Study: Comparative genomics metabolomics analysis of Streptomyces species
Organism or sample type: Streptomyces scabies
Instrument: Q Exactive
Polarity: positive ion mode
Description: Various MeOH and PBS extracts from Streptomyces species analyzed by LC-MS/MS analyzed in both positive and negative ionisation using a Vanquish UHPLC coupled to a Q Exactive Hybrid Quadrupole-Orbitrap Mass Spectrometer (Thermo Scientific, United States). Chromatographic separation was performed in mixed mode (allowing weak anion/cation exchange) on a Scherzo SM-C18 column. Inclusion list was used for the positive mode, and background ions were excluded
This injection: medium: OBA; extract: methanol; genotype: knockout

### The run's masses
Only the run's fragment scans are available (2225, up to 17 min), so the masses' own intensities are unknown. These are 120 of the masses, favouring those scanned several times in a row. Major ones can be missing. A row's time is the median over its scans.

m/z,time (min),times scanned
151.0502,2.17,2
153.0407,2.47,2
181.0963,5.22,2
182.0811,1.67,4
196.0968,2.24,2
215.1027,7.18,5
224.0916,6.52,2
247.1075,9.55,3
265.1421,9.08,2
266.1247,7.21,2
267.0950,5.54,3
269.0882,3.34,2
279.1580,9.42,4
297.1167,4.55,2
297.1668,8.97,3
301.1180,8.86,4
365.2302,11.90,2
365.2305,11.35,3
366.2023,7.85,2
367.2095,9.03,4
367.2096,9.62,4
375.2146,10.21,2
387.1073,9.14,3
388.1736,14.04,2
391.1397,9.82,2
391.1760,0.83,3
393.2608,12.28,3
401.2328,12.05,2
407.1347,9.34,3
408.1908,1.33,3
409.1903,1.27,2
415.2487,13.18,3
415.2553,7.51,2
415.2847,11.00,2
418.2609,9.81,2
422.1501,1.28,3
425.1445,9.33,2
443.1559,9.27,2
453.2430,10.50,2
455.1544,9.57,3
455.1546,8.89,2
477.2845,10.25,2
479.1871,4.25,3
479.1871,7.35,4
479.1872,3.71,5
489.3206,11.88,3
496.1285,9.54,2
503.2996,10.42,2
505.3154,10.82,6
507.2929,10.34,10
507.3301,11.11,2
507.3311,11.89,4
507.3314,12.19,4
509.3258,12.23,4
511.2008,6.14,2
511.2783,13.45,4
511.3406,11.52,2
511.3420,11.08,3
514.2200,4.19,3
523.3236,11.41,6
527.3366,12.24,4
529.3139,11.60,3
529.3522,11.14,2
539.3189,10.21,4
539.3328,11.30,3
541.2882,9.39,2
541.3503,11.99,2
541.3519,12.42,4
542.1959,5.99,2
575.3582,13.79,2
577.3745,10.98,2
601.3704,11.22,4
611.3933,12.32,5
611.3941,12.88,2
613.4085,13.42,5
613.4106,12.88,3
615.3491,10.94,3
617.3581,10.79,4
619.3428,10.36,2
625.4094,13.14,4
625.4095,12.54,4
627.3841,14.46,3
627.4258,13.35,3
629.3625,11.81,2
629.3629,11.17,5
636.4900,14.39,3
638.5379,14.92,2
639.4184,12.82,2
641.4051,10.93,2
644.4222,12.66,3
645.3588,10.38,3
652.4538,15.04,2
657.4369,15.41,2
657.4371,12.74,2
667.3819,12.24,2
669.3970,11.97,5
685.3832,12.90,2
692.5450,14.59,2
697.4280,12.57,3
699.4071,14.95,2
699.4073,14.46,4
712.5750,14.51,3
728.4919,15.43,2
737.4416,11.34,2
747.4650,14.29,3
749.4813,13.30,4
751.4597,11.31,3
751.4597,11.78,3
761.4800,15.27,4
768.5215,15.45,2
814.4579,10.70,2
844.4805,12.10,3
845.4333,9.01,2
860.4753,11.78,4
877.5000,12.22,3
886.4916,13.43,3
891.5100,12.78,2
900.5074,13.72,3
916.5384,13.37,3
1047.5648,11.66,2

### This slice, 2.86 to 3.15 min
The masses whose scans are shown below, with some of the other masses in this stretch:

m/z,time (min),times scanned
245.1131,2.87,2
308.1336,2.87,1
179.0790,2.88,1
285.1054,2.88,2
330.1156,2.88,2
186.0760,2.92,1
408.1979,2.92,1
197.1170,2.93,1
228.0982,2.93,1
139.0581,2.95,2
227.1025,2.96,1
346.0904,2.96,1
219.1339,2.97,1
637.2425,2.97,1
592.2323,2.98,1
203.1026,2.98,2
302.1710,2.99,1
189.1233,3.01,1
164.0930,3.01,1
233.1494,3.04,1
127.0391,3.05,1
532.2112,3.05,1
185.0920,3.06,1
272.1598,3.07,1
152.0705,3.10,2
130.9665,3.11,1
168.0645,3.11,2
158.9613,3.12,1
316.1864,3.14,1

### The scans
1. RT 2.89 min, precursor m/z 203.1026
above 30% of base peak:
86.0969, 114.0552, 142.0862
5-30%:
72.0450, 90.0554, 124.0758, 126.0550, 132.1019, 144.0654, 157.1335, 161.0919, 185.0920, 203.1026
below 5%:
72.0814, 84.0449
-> The ion is C8H15N2O4+.
Candidates for C8H14N2O4 [M+H]+, with the chance of each: 2-[[(2S)-2-acetamidopropanoyl]amino]propanoic acid, CC(=O)NC(C)C(=O)NC(C)C(=O)O 0.12 | 2-(3-acetamidopropanoylamino)propanoic acid, CC(=O)NCCC(=O)NC(C)C(=O)O (in silico) 0.04 | something else 0.84

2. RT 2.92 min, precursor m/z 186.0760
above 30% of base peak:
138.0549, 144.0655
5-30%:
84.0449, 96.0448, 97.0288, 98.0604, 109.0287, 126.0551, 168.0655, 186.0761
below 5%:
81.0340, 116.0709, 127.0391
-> The ion is C8H12NO4+.

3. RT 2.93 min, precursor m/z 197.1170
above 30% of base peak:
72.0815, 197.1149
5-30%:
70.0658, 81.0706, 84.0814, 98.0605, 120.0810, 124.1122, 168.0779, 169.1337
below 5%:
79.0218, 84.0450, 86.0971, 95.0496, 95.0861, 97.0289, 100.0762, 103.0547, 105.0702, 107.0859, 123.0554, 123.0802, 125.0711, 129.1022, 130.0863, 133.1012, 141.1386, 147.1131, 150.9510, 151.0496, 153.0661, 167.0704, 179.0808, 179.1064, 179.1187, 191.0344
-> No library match. No confident formula. Losses from the precursor: H2O to 179.1064. Low-mass fragments fit 130.0863 C6H12NO2+, 129.1022 C6H13N2O+, 124.1122 C8H14N+, 120.0810 C8H10N+, 95.0861 C7H11+. Often a marker: 120.0810 (phenylalanine immonium); isomers are possible.

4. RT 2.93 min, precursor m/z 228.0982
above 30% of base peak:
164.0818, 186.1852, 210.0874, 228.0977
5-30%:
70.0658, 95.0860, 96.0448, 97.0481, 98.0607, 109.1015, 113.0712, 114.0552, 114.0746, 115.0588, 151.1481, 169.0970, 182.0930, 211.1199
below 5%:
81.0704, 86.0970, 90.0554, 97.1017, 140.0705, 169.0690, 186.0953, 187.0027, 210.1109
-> C9H14N3O4+; most likely C9H13N3O4 as [M+H]+. No structure assigned. A better scan would help confirm this.

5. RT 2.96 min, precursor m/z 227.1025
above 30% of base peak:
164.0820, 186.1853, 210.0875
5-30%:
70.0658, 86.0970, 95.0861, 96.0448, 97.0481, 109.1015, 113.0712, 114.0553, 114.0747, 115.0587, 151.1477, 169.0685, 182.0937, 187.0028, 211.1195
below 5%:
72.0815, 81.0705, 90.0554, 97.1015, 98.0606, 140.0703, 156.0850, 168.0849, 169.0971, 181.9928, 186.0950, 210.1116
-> The ion is C10H15N2O4+. A better scan would help confirm this. Some main peaks are unassigned, so the spectrum may be mixed.

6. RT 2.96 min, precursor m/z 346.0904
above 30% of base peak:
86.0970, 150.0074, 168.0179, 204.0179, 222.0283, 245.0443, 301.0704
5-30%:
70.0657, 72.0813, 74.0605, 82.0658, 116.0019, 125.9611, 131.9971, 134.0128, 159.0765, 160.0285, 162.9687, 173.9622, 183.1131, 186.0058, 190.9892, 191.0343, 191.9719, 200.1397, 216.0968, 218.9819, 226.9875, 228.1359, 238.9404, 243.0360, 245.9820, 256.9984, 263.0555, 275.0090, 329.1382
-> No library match. No confident formula. Losses from the precursor: CH3NO to 301.0704. Low-mass fragments fit 159.0765 C6H11N2O3+, 86.0970 C5H12N+, 74.0605 C3H8NO+, 72.0813 C4H10N+, 70.0657 C4H8N+. Often a marker: 86.0970 (leucine or isoleucine immonium); isomers are possible.

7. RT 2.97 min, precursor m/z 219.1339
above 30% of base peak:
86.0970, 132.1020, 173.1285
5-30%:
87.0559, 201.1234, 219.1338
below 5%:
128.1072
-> C9H19N2O4+; most likely C9H18N2O4 as [M+H]+. No structure assigned. Class: Carboxylic acids and derivatives.

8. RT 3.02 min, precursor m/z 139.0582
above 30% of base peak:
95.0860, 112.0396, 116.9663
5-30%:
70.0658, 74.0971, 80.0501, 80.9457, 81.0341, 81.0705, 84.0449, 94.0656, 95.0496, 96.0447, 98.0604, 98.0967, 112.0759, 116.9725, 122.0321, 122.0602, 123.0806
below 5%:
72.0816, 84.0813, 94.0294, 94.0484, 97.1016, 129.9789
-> Tentative composition C7H8NO2+. The selected precursor is its M+1 isotope peak.

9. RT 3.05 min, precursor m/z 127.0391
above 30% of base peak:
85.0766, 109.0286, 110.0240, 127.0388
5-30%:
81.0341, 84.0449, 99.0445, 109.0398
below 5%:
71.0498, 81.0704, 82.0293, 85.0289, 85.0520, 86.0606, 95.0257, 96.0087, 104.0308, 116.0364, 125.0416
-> Tentative composition C6H7O3+.

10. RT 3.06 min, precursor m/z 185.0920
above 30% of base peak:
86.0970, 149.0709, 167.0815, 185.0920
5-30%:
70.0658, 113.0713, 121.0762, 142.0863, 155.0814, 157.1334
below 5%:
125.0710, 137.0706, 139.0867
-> The ion is C8H13N2O3+.

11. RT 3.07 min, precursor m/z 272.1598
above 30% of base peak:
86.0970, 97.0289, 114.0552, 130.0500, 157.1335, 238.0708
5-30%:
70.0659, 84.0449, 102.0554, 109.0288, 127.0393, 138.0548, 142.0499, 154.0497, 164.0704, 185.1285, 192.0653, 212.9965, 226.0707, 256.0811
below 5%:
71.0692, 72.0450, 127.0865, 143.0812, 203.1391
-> C12H22N3O4+; most likely C12H21N3O4 as [M+H]+. No structure assigned. A better scan would help confirm this.
Candidates for C12H21N3O4 [M+H]+, with the chance of each: Gly-Pro-Val, CC(C)C(NC(=O)C1CCCN1C(=O)CN)C(=O)O 0.47 | something else 0.53

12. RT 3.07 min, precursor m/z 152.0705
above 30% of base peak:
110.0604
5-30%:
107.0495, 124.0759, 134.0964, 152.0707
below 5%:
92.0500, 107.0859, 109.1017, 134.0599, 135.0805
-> The ion is C8H10NO2+.

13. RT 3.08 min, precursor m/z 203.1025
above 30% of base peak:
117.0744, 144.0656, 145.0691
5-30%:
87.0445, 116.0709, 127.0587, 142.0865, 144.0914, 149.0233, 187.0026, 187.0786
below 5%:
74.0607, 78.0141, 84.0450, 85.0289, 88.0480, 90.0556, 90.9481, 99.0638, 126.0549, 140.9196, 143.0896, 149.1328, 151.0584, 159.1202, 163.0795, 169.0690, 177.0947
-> Tentative composition C8H15N2O4+. A better scan would help confirm this. Some main peaks are unassigned, so the spectrum may be mixed.

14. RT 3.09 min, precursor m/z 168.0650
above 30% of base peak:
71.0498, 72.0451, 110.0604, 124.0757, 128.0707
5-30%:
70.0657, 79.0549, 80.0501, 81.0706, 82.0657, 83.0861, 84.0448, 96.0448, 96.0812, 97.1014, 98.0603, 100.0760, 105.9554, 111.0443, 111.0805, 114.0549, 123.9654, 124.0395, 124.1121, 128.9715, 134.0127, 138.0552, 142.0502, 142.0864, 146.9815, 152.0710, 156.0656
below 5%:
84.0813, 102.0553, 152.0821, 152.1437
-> The ion is C8H10NO3+. A better scan would help confirm this.

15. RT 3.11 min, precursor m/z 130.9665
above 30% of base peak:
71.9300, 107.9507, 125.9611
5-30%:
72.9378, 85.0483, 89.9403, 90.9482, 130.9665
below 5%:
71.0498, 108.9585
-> Likely inorganic or metal-containing ion.

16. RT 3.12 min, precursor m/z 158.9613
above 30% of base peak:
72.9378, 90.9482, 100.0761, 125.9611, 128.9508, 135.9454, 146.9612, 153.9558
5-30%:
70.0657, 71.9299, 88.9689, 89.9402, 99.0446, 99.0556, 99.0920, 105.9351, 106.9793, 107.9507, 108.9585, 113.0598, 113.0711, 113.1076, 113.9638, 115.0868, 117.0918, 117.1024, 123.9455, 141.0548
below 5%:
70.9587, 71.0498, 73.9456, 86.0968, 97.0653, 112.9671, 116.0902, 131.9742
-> Likely salt cluster ion.

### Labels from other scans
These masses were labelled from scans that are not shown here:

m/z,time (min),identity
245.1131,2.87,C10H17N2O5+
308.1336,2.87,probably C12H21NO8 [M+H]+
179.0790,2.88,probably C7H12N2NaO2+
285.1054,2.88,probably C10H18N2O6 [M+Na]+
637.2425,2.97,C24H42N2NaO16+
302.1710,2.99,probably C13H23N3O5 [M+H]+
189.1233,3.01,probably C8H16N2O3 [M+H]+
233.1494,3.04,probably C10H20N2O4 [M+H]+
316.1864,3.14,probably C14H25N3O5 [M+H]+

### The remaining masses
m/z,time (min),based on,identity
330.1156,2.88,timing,probably [M+Na]+ of the molecule that gives 308.1336 (C12H21NO8)
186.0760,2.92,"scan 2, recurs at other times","C8H12NO4+ (perhaps background, or a peak's tail)"
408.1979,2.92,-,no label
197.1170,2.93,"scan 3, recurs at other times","no label (perhaps background, or a peak's tail)"
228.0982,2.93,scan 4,probably C9H13N3O4 [M+H]+
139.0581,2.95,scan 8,perhaps an isotope peak of C7H8NO2+
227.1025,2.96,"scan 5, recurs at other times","probably C10H15N2O4+ (the spectrum may be mixed) (perhaps background, or a peak's tail)"
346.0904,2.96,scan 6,no label
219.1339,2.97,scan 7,probably C9H18N2O4 [M+H]+
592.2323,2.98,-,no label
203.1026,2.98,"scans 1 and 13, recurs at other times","C8H15N2O4+ (perhaps background, or a peak's tail)"
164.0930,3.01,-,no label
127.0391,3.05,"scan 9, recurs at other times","tentatively C6H7O3+ (perhaps background, or a peak's tail)"
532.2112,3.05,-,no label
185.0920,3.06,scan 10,C8H13N2O3+
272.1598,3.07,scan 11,probably C12H21N3O4 [M+H]+
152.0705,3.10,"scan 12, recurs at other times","C8H10NO2+ (perhaps background, or a peak's tail)"
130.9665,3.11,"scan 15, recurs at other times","probably an inorganic or metal-containing ion (perhaps background, or a peak's tail)"
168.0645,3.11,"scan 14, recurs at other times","probably C8H10NO3+ (perhaps background, or a peak's tail)"
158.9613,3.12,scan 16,probably a salt cluster ion

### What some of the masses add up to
- At 2.87 min, 2 masses probably come from one molecule, C12H21NO8: 308.1336 [M+H]+ and 330.1156 [M+Na]+.